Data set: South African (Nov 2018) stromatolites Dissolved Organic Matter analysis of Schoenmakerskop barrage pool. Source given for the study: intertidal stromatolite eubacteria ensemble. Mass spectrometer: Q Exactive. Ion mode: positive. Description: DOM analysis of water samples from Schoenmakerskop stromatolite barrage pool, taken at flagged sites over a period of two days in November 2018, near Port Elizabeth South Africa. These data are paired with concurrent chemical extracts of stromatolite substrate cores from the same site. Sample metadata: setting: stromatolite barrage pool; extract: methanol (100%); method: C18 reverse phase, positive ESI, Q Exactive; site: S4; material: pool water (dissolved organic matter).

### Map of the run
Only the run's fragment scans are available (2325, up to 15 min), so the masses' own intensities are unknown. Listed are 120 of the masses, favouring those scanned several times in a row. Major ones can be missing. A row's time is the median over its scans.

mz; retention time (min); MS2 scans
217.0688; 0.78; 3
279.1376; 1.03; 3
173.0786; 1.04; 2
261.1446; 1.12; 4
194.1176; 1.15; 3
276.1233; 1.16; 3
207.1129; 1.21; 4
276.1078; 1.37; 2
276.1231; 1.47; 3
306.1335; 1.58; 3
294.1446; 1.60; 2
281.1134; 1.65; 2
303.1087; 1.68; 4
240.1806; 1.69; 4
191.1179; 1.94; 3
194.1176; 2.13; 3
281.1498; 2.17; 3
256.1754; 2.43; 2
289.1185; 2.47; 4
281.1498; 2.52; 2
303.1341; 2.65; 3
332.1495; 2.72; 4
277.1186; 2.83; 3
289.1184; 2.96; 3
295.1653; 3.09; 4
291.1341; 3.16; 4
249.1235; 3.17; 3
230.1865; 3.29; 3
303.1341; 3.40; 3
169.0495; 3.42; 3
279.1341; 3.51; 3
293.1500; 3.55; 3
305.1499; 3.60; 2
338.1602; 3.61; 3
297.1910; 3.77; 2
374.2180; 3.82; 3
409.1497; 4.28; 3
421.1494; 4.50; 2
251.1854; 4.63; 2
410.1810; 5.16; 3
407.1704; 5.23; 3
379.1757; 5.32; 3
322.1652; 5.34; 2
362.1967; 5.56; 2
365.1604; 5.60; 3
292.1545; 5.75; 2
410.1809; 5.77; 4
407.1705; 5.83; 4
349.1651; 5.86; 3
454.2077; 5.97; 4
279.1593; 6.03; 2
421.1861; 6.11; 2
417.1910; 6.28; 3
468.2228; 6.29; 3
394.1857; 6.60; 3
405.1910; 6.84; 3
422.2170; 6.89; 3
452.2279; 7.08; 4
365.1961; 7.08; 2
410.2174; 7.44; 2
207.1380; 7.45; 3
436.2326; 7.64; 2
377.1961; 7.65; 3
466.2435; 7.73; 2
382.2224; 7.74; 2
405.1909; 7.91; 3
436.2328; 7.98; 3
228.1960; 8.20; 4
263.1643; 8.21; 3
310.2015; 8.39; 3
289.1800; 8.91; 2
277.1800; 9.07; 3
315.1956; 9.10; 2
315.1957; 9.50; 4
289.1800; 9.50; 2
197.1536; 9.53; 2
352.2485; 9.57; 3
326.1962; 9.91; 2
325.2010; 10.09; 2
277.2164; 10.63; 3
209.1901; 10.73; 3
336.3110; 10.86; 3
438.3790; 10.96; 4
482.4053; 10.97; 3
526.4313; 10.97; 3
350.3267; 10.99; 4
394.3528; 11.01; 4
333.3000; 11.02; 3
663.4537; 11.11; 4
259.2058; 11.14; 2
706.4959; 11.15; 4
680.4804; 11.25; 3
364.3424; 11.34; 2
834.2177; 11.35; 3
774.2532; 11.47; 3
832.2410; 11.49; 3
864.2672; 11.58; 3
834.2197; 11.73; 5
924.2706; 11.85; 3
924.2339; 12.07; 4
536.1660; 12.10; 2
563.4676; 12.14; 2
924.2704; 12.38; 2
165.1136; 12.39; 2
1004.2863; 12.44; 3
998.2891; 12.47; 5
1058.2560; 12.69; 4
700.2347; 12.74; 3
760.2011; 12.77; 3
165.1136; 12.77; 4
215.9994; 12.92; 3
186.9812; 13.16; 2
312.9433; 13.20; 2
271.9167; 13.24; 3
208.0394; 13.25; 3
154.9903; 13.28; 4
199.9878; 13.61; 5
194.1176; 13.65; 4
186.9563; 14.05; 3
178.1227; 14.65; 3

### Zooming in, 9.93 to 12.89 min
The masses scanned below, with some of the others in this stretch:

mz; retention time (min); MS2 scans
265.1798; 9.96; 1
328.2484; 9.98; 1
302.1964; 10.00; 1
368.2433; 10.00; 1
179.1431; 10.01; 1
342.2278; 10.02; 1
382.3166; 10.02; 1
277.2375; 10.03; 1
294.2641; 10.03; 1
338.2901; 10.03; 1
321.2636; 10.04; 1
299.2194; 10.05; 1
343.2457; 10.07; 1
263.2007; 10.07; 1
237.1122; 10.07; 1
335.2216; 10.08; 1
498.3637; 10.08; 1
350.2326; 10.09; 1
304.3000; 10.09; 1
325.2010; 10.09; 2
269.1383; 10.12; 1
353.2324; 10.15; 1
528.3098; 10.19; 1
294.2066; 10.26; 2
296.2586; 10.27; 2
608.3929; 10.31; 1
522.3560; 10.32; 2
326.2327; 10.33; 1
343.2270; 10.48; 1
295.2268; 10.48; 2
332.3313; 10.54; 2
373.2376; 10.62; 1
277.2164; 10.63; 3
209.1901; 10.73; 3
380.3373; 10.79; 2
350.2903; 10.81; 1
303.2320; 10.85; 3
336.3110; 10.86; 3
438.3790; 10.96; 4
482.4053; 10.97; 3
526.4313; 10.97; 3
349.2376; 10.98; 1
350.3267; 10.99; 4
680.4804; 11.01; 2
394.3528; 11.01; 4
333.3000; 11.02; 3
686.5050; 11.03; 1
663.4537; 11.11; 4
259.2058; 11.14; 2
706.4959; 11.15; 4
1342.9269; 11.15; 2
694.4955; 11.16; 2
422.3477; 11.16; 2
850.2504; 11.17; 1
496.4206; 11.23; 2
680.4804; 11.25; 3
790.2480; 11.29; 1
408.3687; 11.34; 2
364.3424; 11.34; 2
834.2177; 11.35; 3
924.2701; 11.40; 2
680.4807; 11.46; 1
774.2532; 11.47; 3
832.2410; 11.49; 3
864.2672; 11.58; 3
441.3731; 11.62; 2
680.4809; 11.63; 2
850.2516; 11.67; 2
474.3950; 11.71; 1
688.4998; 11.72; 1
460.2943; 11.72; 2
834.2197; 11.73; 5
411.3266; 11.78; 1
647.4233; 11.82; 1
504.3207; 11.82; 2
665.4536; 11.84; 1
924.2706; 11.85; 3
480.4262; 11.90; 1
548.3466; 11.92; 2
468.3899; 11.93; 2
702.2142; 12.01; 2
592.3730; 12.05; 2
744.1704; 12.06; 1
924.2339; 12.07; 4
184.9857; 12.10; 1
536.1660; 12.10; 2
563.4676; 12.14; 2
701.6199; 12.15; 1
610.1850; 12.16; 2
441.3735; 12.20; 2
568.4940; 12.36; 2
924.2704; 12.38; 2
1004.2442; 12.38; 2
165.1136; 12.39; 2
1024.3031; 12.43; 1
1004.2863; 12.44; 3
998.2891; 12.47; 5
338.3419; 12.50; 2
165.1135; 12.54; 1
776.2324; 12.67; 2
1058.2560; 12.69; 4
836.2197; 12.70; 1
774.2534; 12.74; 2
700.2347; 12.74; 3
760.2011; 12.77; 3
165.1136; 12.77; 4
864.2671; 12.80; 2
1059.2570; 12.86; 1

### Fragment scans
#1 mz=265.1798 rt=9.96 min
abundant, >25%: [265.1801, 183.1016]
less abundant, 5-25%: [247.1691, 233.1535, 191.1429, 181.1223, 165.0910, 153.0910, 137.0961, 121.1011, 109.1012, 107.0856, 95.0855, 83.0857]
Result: Composition C16H25O3+; not identified further. Estimated probability 0.99.
Peaks:
- 83.0857 C6H11+
- 95.0855 C7H11+
- 107.0856 C8H11+
- 109.1012 C8H13+
- 137.0961 C9H13O+
- 153.0910 C9H13O2+
- 165.0910 C10H13O2+
- 181.1223 C11H17O2+ (loss of C5H8O)
- 183.1016 C10H15O3+ (loss of C6H10)
- 191.1429 C13H19O+ (loss of C3H6O2)
- 233.1535 C15H21O2+ (loss of CH4O)
- 247.1691 C16H23O2+ (loss of H2O)
- 265.1801 precursor

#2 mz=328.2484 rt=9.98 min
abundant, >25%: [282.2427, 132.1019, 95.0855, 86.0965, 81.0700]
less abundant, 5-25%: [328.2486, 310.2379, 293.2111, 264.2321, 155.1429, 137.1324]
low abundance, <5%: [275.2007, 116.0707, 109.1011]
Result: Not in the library, but it fragments like 3-hydroxydecanoyl leucine (CCCCCCCC(O)CC(=O)NC(CC(C)C)C(=O)O) offset by +26.0157 = +C2H2. Ion C18H34NO4+, neutral C18H33NO4. Most simply C2H2 more (two carbons and a double bond), position undetermined. Treat the relationship as a lead only.
Peaks:
- 81.0700 C6H9+
- 86.0965 C5H12N+
- 95.0855 C7H11+
- 109.1011 C8H13+
- 132.1019 C6H14NO2+
- 137.1324 C10H17+
- 264.2321 C17H30NO+ (loss of CH2O2 + H2O)
- 282.2427 C17H32NO2+ (loss of CH2O2)
- 310.2379 C18H32NO3+ (loss of H2O)
- 328.2486 precursor

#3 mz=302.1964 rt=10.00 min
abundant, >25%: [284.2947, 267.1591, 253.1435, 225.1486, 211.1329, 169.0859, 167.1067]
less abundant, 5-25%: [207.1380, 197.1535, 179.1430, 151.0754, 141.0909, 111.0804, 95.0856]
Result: Ion C15H28NO5+, likely [M+NH4]+ of C15H24O5; structure open. Estimated probability 1.00.
Peaks:
- 95.0856 C7H11+
- 111.0804 C7H11O+
- 141.0909 C8H13O2+
- 151.0754 C9H11O2+
- 167.1067 C10H15O2+
- 169.0859 C9H13O3+
- 179.1430 C12H19O+
- 197.1535 C12H21O2+
- 207.1380 C13H19O2+
- 211.1329 C12H19O3+ (loss of C3H9NO2)
- 225.1486 C13H21O3+ (loss of C2H7NO2)
- 253.1435 C14H21O4+
- 267.1591 C15H23O4+ (loss of H2O + NH3)

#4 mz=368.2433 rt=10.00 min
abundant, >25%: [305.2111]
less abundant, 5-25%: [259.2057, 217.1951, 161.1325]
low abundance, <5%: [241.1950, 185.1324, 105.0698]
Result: Composition C20H34NO5+; not identified further. Estimated probability 1.00.
Peaks:
- 161.1325 C12H17+
- 217.1951 C16H25+
- 259.2057 C18H27O+
- 305.2111 C19H29O3+ (loss of CH5NO2)

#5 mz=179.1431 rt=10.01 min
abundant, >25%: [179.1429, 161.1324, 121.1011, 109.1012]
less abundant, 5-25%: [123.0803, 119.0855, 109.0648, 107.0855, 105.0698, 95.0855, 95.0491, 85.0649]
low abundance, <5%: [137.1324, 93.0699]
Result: Composition C12H19O+; not identified further. Estimated probability 1.00.
Peaks:
- 85.0649 C5H9O+ (loss of C7H10)
- 93.0699 C7H9+ (loss of C5H10O)
- 95.0491 C6H7O+ (loss of C6H12)
- 95.0855 C7H11+ (loss of C5H8O)
- 105.0698 C8H9+ (loss of C4H10O)
- 107.0855 C8H11+ (loss of C4H8O)
- 109.0648 C7H9O+ (loss of C5H10)
- 109.1012 C8H13+ (loss of C4H6O)
- 119.0855 C9H11+ (loss of C3H8O)
- 123.0803 C8H11O+ (loss of C4H8)
- 137.1324 C10H17+ (loss of C2H2O)
- 161.1324 C12H17+ (loss of H2O)
- 179.1429 precursor

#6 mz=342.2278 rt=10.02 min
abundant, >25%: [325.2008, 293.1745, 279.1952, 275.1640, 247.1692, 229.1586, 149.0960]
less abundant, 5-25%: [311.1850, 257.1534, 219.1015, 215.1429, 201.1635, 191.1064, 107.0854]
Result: Ion C18H32NO5+, likely [M+NH4]+ of C18H28O5; structure open. Estimated probability 0.99.
Peaks:
- 107.0854 C8H11+
- 149.0960 C10H13O+
- 201.1635 C15H21+
- 215.1429 C15H19O+
- 229.1586 C16H21O+
- 247.1692 C16H23O2+
- 257.1534 C17H21O2+
- 275.1640 C17H23O3+
- 279.1952 C17H27O3+ (loss of CH5NO2)
- 293.1745 C17H25O4+
- 311.1850 C17H27O5+ (loss of CH5N)
- 325.2008 C18H29O5+ (loss of NH3)

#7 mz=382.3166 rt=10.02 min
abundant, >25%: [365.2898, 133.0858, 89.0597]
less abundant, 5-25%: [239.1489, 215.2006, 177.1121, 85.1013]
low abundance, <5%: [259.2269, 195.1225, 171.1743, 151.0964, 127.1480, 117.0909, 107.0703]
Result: Ion C19H44NO6+, likely [M+NH4]+ of C19H40O6; structure open. Estimated probability 1.00. Class: Organooxygen compounds.
Peaks:
- 85.1013 C6H13+
- 89.0597 C4H9O2+
- 133.0858 C6H13O3+
- 151.0964 C6H15O4+
- 177.1121 C8H17O4+
- 239.1489 C10H23O6+
- 365.2898 C19H41O6+ (loss of NH3)

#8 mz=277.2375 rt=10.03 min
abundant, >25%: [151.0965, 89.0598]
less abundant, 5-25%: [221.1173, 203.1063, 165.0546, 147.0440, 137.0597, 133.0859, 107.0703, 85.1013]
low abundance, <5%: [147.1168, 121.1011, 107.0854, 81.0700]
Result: Tentatively 2-[2-(2-nonoxyethoxy)ethoxy]ethanol, CCCCCCCCCOCCOCCOCCO (C15H32O4, [M+H]+). Estimated probability 0.60. Class: Organooxygen compounds.
Peaks:
- 85.1013 C6H13+
- 107.0703 C4H11O3+
- 151.0965 C6H15O4+
Candidates for C15H32O4 [M+H]+, with the chance of each:
- 2-[2-(2-nonoxyethoxy)ethoxy]ethanol, CCCCCCCCCOCCOCCOCCO 0.60
- something else 0.40

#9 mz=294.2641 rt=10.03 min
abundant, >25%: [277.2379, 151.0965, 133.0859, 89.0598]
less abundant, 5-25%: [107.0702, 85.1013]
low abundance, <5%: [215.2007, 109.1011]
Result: Appears at about the same time as scan 8, and the two masses fit one molecule, C15H32O4, as [M+H]+ there and [M+NH4]+ here. That would make the ion C15H36NO4+.
Peaks:
- 85.1013 C6H13+
- 107.0702 C4H11O3+
- 151.0965 C6H15O4+
- 277.2379 C15H33O4+ (loss of NH3)
Candidates for C15H32O4 [M+NH4]+, with the chance of each:
- 2-[2-(2-nonoxyethoxy)ethoxy]ethanol, CCCCCCCCCOCCOCCOCCO 0.45
- 2-[2-[2-(7-methyloctoxy)ethoxy]ethoxy]ethanol, CC(C)CCCCCCOCCOCCOCCO 0.04
- something else 0.51

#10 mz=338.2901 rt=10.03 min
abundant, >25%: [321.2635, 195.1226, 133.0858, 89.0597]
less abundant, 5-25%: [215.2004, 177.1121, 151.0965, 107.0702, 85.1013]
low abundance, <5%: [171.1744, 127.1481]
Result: Ion C17H40NO5+, likely [M+NH4]+ of C17H36O5; structure open. Estimated probability 1.00. Class: Organooxygen compounds.
Peaks:
- 85.1013 C6H13+
- 107.0702 C4H11O3+
- 151.0965 C6H15O4+
- 195.1226 C8H19O5+
- 321.2635 C17H37O5+ (loss of NH3)
Candidates for C17H36O5 [M+NH4]+, with the chance of each:
- 2-[2-[2-(2-nonoxyethoxy)ethoxy]ethoxy]ethanol, CCCCCCCCCOCCOCCOCCOCCO 0.34
- 2-[2-[2-[2-(7-methyloctoxy)ethoxy]ethoxy]ethoxy]ethanol, CC(C)CCCCCCOCCOCCOCCOCCO 0.06
- something else 0.60

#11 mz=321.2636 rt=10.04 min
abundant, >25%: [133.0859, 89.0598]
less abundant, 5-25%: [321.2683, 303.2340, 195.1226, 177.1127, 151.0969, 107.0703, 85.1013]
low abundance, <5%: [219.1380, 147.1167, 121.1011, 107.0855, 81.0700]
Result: Elutes with scan 10, and together they fit one molecule, C17H36O5, as [M+NH4]+ there and [M+H]+ here. Tentatively 2-[2-[2-(2-nonoxyethoxy)ethoxy]ethoxy]ethanol, CCCCCCCCCOCCOCCOCCOCCO or a related isomer (C17H36O5, [M+H]+). Estimated probability 0.51. Class: Organooxygen compounds.
Peaks:
- 85.1013 C6H13+
- 107.0703 C4H11O3+
- 151.0969 C6H15O4+
- 195.1226 C8H19O5+
Candidates for C17H36O5 [M+H]+, with the chance of each:
- 2-[2-[2-(2-nonoxyethoxy)ethoxy]ethoxy]ethanol, CCCCCCCCCOCCOCCOCCOCCO 0.20
- something else 0.80

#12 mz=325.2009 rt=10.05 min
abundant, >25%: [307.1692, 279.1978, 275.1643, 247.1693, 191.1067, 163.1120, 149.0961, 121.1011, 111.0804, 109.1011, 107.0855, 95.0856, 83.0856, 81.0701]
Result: Appears at about the same time as scan 6, and the two masses fit one molecule, C18H28O5, as [M+NH4]+ there and [M+H]+ here. That would make the ion C18H29O5+.
Peaks:
- 81.0701 C6H9+
- 83.0856 C6H11+
- 95.0856 C7H11+
- 107.0855 C8H11+
- 109.1011 C8H13+
- 111.0804 C7H11O+
- 149.0961 C10H13O+
- 163.1120 C11H15O+
- 191.1067 C12H15O2+
- 247.1693 C16H23O2+ (loss of C2H6O3)
- 275.1643 C17H23O3+

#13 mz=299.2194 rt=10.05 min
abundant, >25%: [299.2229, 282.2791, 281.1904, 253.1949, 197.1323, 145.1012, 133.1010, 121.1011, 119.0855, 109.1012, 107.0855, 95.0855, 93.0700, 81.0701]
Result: Appears at about the same time as scan 8, and together they fit one molecule, C15H32O4, as [M+H]+ there and [M+Na]+ here. Without that clue: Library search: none. No formula scored well. Low-mass fragments fit 95.0855 C7H11+, 93.0700 C7H9+, 81.0701 C6H9+.

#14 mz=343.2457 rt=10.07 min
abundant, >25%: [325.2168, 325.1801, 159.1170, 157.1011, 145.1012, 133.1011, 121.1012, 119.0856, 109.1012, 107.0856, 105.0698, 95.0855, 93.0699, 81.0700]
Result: Elutes with scan 11, and the two masses fit one molecule, C17H36O5, as [M+H]+ there and [M+Na]+ here. So this ion is probably C17H36NaO5+.
Peaks:
- 81.0700 C6H9+
- 93.0699 C7H9+
- 95.0855 C7H11+
- 105.0698 C8H9+
- 107.0856 C8H11+
- 109.1012 C8H13+
- 119.0856 C9H11+
- 133.1011 C10H13+
- 145.1012 C11H13+
- 159.1170 C12H15+

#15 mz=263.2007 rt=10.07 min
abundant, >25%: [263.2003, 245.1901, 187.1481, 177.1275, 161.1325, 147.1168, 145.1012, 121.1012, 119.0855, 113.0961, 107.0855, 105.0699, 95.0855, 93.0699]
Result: Composition C17H27O2+; not identified further. Estimated probability 1.00.
Peaks:
- 93.0699 C7H9+
- 95.0855 C7H11+
- 105.0699 C8H9+
- 107.0855 C8H11+
- 113.0961 C7H13O+
- 119.0855 C9H11+
- 145.1012 C11H13+
- 147.1168 C11H15+
- 161.1325 C12H17+
- 177.1275 C12H17O+ (loss of C5H10O)
- 187.1481 C14H19+ (loss of C3H8O2)
- 245.1901 C17H25O+ (loss of H2O)
- 263.2003 precursor

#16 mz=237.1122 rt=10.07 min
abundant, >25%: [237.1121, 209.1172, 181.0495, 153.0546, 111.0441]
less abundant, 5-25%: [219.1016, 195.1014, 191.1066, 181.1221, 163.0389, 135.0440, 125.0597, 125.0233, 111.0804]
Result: Composition C13H17O4+; not identified further. Estimated probability 0.99.
Peaks:
- 111.0441 C6H7O2+
- 111.0804 C7H11O+
- 125.0233 C6H5O3+
- 125.0597 C7H9O2+
- 135.0440 C8H7O2+
- 153.0546 C8H9O3+ (loss of C5H8O)
- 163.0389 C9H7O3+ (loss of C4H10O)
- 181.0495 C9H9O4+ (loss of C4H8)
- 181.1221 C11H17O2+ (loss of C2O2)
- 191.1066 C12H15O2+ (loss of CH2O2)
- 195.1014 C11H15O3+ (loss of C2H2O)
- 209.1172 C12H17O3+ (loss of CO)
- 219.1016 C13H15O3+ (loss of H2O)
- 237.1121 precursor

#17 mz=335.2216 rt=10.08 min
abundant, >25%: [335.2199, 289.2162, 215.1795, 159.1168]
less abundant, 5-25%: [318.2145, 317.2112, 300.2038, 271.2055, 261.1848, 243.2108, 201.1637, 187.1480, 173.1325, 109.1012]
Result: Ion C20H31O4+, likely [M+H]+ of C20H30O4; structure open. Estimated probability 0.89.
Peaks:
- 109.1012 C8H13+
- 159.1168 C12H15+
- 173.1325 C13H17+
- 187.1480 C14H19+
- 201.1637 C15H21+
- 215.1795 C16H23+
- 243.2108 C18H27+ (loss of C2H4O4)
- 261.1848 C17H25O2+ (loss of C3H6O2)
- 271.2055 C19H27O+ (loss of CH2O2 + H2O)
- 289.2162 C19H29O2+ (loss of CH2O2)
- 317.2112 C20H29O3+ (loss of H2O)
- 335.2199 precursor

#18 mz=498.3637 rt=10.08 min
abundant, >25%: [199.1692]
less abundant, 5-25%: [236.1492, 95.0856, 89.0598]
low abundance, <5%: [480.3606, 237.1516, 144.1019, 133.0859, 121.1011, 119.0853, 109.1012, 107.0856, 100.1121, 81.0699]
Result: Ion formula probably C24H52NO9+. The call may need more than this one scan. Estimated probability 0.71.
Peaks:
- 81.0699 C6H9+
- 89.0598 C4H9O2+
- 95.0856 C7H11+
- 199.1692 C12H23O2+
- 236.1492 C10H22NO5+

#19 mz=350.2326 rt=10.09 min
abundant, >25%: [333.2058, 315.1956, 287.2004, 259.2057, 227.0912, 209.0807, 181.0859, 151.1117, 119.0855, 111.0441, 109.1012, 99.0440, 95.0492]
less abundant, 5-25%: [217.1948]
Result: Ion C20H32NO4+, likely [M+NH4]+ of C20H28O4; structure open. Estimated probability 0.99.
Peaks:
- 95.0492 C6H7O+
- 99.0440 C5H7O2+
- 109.1012 C8H13+
- 111.0441 C6H7O2+
- 119.0855 C9H11+
- 151.1117 C10H15O+
- 181.0859 C10H13O3+
- 209.0807 C11H13O4+
- 217.1948 C16H25+
- 259.2057 C18H27O+ (loss of C2H5NO3)
- 287.2004 C19H27O2+ (loss of CH5NO2)
- 315.1956 C20H27O3+ (loss of H2O + NH3)
- 333.2058 C20H29O4+ (loss of NH3)

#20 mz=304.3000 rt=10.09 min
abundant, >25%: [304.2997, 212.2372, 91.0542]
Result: [M]+ of C21H38N: Benzododecinium, CCCCCCCCCCCC[N+](C)(C)Cc1ccccc1, or an isomer much like it. Estimated probability 0.97. Class: Benzene and substituted derivatives.
Peaks:
- 91.0542 C7H7+
- 212.2372 C14H30N+ (loss of C7H8)
- 304.2997 precursor

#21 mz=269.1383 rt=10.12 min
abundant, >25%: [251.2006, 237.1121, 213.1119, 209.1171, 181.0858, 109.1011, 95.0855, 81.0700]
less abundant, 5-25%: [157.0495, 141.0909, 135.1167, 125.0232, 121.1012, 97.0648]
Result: Ion C14H21O5+, likely [M+H]+ of C14H20O5; structure open. Estimated probability 0.95.
Peaks:
- 81.0700 C6H9+
- 95.0855 C7H11+
- 97.0648 C6H9O+
- 109.1011 C8H13+
- 125.0232 C6H5O3+
- 135.1167 C10H15+
- 141.0909 C8H13O2+
- 157.0495 C7H9O4+
- 181.0858 C10H13O3+ (loss of C4H8O2)
- 209.1171 C12H17O3+ (loss of C2H4O2)
- 213.1119 C11H17O4+ (loss of C3H4O)
- 237.1121 C13H17O4+ (loss of CH4O)

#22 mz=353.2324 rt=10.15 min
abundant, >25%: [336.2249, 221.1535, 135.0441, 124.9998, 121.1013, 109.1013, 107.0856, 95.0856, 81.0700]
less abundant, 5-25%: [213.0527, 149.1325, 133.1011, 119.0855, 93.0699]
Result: Ion C20H33O5+, likely [M+H]+ of C20H32O5; structure open. Estimated probability 0.79.
Peaks:
- 81.0700 C6H9+
- 93.0699 C7H9+
- 95.0856 C7H11+
- 107.0856 C8H11+
- 109.1013 C8H13+
- 119.0855 C9H11+
- 133.1011 C10H13+
- 135.0441 C8H7O2+
- 149.1325 C11H17+
- 221.1535 C14H21O2+

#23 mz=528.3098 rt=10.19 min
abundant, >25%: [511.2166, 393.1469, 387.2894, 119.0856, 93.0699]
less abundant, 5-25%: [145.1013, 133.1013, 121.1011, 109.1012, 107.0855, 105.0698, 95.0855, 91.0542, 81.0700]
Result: lysophosphatidylethanolamine; LPE 22:5; C27H46NO7P; [M+H]+.
Peaks:
- 81.0700 C6H9+
- 91.0542 C7H7+
- 93.0699 C7H9+
- 95.0855 C7H11+
- 105.0698 C8H9+
- 107.0855 C8H11+
- 109.1012 C8H13+
- 119.0856 C9H11+
- 133.1013 C10H13+
- 145.1013 C11H13+
- 387.2894 C25H39O3+

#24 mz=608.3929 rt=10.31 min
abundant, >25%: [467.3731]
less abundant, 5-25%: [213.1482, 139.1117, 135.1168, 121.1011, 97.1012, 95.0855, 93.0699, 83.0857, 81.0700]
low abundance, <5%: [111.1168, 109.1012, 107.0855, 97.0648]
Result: Composition C30H59NO9P+; not identified further. Estimated probability 0.95. Class: Glycerophospholipids.
Peaks:
- 81.0700 C6H9+
- 83.0857 C6H11+
- 93.0699 C7H9+
- 95.0855 C7H11+
- 97.0648 C6H9O+
- 97.1012 C7H13+
- 109.1012 C8H13+
- 111.1168 C8H15+
- 135.1168 C10H15+
- 139.1117 C9H15O+
- 213.1482 C12H21O3+
- 467.3731 C28H51O5+

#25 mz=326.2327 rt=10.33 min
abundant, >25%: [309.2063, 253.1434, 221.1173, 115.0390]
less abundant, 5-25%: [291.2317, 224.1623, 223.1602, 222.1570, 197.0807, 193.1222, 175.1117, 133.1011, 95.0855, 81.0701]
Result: Ion formula probably C18H32NO4+. Estimated probability 0.82.
Peaks:
- 81.0701 C6H9+
- 95.0855 C7H11+
- 115.0390 C5H7O3+
- 133.1011 C10H13+
- 175.1117 C12H15O+
- 193.1222 C12H17O2+
- 197.0807 C10H13O4+
- 253.1434 C14H21O4+ (loss of C4H11N)
- 309.2063 C18H29O4+ (loss of NH3)

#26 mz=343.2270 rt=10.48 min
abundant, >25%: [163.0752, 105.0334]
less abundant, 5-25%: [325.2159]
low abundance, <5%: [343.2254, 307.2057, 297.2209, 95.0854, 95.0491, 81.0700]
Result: Composition C22H31O3+; not identified further. This scan alone may not settle the call. Estimated probability 0.97.
Peaks:
- 105.0334 C7H5O+
- 163.0752 C10H11O2+
- 325.2159 C22H29O2+ (loss of H2O)
- 343.2254 precursor

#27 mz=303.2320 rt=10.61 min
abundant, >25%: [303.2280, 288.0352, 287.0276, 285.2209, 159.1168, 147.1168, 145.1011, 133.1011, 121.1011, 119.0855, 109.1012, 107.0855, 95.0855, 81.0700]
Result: Composition C20H31O2+; not identified further. Estimated probability 1.00.
Peaks:
- 81.0700 C6H9+
- 95.0855 C7H11+
- 107.0855 C8H11+
- 109.1012 C8H13+
- 119.0855 C9H11+
- 133.1011 C10H13+
- 145.1011 C11H13+
- 147.1168 C11H15+
- 159.1168 C12H15+
- 285.2209 C20H29O+ (loss of H2O)
Candidates for C20H30O2 [M+H]+, with the chance of each:
- Mibolerone, CC1CC2=CC(=O)CCC2C2CCC3(C)C(CCC3(C)O)C12 0.12
- something else 0.88

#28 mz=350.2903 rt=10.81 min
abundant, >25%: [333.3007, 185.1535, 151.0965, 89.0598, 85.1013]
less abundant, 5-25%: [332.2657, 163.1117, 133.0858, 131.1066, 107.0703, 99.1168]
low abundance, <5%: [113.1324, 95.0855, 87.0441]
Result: Ion formula probably C18H40NO5+. Estimated probability 0.66.
Peaks:
- 85.1013 C6H13+
- 87.0441 C4H7O2+
- 95.0855 C7H11+
- 99.1168 C7H15+
- 107.0703 C4H11O3+
- 113.1324 C8H17+
- 131.1066 C7H15O2+
- 151.0965 C6H15O4+
- 163.1117 C11H15O+
- 185.1535 C11H21O2+

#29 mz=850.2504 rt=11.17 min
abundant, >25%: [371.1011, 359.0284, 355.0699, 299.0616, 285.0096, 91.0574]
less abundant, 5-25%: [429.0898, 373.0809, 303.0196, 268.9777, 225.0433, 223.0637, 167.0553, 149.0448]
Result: Reads as siloxane background ion. Estimated probability 0.95.

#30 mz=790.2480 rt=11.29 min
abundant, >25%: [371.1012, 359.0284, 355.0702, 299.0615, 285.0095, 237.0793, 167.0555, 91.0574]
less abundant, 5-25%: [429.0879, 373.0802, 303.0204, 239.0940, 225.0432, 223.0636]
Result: Reads as siloxane background ion. Estimated probability 0.95.

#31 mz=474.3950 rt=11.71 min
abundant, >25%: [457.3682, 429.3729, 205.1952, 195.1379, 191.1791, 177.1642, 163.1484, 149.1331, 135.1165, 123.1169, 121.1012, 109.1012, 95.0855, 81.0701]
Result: Ion C30H52NO3+, likely [M+NH4]+ of C30H48O3; structure open. Estimated probability 0.82.
Peaks:
- 81.0701 C6H9+
- 95.0855 C7H11+
- 109.1012 C8H13+
- 123.1169 C9H15+
- 135.1165 C10H15+
- 149.1331 C11H17+
- 163.1484 C12H19+
- 177.1642 C13H21+
- 191.1791 C14H23+
- 195.1379 C12H19O2+
- 205.1952 C15H25+
- 429.3729 C29H49O2+ (loss of CH3NO)
- 457.3682 C30H49O3+ (loss of NH3)

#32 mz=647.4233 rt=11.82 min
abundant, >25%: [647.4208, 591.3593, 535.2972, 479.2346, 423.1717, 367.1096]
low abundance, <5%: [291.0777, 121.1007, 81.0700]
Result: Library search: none. Candidate ion formulas, none certain: C31H59N4O10+ 0.13. Neutral losses: C4H8 to 591.3593.

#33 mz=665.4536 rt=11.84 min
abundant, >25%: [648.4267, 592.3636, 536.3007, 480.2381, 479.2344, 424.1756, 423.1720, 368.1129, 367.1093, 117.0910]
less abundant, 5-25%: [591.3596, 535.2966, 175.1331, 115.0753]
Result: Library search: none. Candidate ion formulas, none certain: C40H61N2O6+ 0.28. Neutral losses: NH3 to 648.4267. Low-mass fragments fit 117.0910 C6H13O2+, 115.0753 C6H11O2+.

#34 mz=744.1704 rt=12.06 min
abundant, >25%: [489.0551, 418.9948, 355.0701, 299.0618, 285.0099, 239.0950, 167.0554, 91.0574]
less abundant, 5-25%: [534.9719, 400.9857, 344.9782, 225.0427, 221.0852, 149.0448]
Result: Reads as siloxane background ion. Estimated probability 0.95.

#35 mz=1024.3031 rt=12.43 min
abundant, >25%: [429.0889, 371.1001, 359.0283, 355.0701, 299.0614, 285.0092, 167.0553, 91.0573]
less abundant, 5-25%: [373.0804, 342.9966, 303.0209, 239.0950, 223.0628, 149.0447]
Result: Reads as siloxane background ion. Estimated probability 0.95.

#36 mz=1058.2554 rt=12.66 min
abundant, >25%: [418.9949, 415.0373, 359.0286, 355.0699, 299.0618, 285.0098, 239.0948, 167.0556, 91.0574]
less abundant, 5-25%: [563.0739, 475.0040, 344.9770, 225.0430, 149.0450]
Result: Reads as siloxane background ion. Estimated probability 0.95.

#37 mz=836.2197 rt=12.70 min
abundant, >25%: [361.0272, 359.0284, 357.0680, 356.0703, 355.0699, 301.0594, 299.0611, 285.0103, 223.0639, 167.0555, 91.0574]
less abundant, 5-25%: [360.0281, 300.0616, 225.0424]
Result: Reads as siloxane background ion. Estimated probability 0.95.

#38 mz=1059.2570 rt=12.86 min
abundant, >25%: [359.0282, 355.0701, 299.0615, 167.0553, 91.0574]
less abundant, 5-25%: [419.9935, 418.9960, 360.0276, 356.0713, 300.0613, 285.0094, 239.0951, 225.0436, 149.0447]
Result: Reads as siloxane background ion. Estimated probability 0.95.

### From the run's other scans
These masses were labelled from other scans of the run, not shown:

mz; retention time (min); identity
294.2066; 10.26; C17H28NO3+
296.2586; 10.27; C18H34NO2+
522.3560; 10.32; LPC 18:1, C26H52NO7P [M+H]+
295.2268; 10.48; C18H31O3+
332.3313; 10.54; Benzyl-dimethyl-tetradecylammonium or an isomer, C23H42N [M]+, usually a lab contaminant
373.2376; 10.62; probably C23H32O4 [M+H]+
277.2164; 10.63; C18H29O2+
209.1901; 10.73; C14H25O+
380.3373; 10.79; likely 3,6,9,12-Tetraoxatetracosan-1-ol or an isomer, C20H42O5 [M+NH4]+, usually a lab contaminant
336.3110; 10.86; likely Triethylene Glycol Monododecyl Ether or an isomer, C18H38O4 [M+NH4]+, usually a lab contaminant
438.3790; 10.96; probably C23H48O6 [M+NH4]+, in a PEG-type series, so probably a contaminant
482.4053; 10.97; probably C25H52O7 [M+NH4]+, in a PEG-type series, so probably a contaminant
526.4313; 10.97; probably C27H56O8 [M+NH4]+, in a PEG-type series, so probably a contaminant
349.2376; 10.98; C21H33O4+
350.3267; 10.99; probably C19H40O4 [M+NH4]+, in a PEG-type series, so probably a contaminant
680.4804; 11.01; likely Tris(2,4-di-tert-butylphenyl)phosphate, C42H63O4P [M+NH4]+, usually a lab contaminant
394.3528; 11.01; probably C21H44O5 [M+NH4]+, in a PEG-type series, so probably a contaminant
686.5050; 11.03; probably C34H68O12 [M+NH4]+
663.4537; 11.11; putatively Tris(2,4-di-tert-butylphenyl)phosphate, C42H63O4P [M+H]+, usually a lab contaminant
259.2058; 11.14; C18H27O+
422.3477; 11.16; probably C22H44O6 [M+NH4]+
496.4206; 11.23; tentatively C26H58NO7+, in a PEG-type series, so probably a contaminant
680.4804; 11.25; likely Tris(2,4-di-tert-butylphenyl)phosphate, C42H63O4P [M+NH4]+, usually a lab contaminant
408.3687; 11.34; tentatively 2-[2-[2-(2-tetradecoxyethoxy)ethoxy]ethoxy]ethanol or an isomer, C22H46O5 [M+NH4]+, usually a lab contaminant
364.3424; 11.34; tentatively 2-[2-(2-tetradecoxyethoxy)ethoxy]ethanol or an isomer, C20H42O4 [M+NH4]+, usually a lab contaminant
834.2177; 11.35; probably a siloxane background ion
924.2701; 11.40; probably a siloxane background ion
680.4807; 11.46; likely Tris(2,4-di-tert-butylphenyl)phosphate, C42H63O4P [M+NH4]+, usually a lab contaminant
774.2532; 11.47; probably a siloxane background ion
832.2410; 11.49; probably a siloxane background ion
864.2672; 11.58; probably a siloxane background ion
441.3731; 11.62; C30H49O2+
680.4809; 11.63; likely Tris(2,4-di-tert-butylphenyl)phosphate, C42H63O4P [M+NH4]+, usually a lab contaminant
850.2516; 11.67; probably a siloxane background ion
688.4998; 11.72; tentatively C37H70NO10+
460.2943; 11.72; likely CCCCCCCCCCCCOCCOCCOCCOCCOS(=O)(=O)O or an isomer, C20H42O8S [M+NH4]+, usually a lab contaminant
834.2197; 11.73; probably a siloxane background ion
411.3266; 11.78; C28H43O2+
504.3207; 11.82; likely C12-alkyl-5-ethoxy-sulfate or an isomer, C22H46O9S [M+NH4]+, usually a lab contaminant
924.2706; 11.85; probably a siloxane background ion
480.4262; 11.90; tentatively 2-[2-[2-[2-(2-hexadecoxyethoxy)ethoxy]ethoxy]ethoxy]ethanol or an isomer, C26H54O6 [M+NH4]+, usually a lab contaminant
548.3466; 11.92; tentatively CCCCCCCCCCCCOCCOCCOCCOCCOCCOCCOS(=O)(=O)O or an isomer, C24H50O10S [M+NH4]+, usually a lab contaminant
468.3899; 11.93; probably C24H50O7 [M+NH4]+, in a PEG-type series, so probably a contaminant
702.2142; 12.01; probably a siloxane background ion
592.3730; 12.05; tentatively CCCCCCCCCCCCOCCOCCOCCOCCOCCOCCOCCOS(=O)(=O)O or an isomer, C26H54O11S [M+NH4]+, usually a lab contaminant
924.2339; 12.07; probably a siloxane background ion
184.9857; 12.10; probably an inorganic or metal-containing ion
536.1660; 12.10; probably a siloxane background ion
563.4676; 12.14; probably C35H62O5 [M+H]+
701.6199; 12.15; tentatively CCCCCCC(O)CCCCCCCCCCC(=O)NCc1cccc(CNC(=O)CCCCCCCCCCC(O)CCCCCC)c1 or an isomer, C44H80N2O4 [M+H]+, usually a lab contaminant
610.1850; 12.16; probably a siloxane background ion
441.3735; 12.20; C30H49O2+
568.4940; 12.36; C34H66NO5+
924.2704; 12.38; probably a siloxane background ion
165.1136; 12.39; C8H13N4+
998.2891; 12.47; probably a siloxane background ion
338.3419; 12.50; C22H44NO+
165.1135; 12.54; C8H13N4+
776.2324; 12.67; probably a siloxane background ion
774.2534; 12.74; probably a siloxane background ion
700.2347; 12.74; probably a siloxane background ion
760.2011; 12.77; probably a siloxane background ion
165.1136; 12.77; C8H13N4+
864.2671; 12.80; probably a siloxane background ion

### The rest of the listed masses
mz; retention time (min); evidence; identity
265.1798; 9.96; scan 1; C16H25O3+
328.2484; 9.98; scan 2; C18H34NO4+
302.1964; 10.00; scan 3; probably C15H24O5 [M+NH4]+
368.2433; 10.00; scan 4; C20H34NO5+
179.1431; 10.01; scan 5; C12H19O+
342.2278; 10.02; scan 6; probably C18H28O5 [M+NH4]+
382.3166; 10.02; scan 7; probably C19H40O6 [M+NH4]+, in a PEG-type series, so probably a contaminant
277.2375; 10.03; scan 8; tentatively 2-[2-(2-nonoxyethoxy)ethoxy]ethanol, C15H32O4 [M+H]+, usually a lab contaminant
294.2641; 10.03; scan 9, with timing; probably [M+NH4]+ of the molecule that gives 277.2375 (tentatively 2-[2-(2-nonoxyethoxy)ethoxy]ethanol), usually a lab contaminant
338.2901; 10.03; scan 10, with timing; probably [M+NH4]+ of the molecule that gives 321.2636 (C17H36O5), usually a lab contaminant
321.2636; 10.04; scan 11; tentatively 2-[2-[2-(2-nonoxyethoxy)ethoxy]ethoxy]ethanol or an isomer, C17H36O5 [M+H]+, usually a lab contaminant
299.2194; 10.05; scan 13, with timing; probably [M+Na]+ of the molecule that gives 277.2375 (tentatively 2-[2-(2-nonoxyethoxy)ethoxy]ethanol), usually a lab contaminant
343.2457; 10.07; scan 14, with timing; probably [M+Na]+ of the molecule that gives 321.2636 (C17H36O5), usually a lab contaminant
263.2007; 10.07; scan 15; C17H27O2+
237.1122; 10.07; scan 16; C13H17O4+
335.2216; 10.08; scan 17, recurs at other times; probably C20H30O4 [M+H]+ (perhaps background, or a peak's tail)
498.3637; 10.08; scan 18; tentatively C24H52NO9+
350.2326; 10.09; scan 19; probably C20H28O4 [M+NH4]+
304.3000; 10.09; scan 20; Benzododecinium or an isomer, C21H38N [M]+, usually a lab contaminant
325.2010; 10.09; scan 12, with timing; probably [M+H]+ of the molecule that gives 342.2278 (C18H28O5)
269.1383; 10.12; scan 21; probably C14H20O5 [M+H]+
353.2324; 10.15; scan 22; probably C20H32O5 [M+H]+
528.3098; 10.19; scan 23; LPE 22:5, C27H46NO7P [M+H]+
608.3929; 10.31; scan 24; C30H59NO9P+
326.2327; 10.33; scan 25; tentatively C18H32NO4+
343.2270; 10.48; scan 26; probably C22H31O3+
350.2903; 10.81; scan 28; tentatively C18H40NO5+
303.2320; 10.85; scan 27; C20H31O2+
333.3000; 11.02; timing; probably [M+H]+ of the molecule that gives 350.3267 (C19H40O4), in a PEG-type series, so probably a contaminant
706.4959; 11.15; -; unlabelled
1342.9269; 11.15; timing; probably [2M+NH4]+ of the molecule that gives 663.4537 (putatively Tris(2,4-di-tert-butylphenyl)phosphate), usually a lab contaminant
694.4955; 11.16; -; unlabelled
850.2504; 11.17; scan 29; probably a siloxane background ion
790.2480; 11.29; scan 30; probably a siloxane background ion
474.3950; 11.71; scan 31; probably C30H48O3 [M+NH4]+
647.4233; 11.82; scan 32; unlabelled
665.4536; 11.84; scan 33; unlabelled
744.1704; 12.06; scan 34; probably a siloxane background ion
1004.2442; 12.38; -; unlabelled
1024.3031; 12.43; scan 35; probably a siloxane background ion
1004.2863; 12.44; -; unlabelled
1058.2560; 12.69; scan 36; probably a siloxane background ion
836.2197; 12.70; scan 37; probably a siloxane background ion
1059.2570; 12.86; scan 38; probably a siloxane background ion

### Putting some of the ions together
- At 10.02 min, 2 masses probably come from one molecule, C18H28O5: 342.2278 [M+NH4]+ and 325.2010 [M+H]+.
- At 10.03 min, 3 masses probably come from one molecule, tentatively 2-[2-(2-nonoxyethoxy)ethoxy]ethanol (C15H32O4), usually a lab contaminant: 277.2375 [M+H]+, 299.2194 [M+Na]+ and 294.2641 [M+NH4]+.
- At 10.04 min, 3 masses probably come from one molecule, tentatively 2-[2-[2-(2-nonoxyethoxy)ethoxy]ethoxy]ethanol or an isomer (C17H36O5), usually a lab contaminant: 321.2636 [M+H]+, 343.2457 [M+Na]+ and 338.2901 [M+NH4]+.
- At 10.99 min, 2 masses probably come from one molecule, C19H40O4, in a PEG-type series, so probably a contaminant: 350.3267 [M+NH4]+ and 333.3000 [M+H]+.
- At 11.11 min, 2 masses probably come from one molecule, putatively Tris(2,4-di-tert-butylphenyl)phosphate (C42H63O4P), usually a lab contaminant: 663.4537 [M+H]+ and 1342.9269 [2M+NH4]+.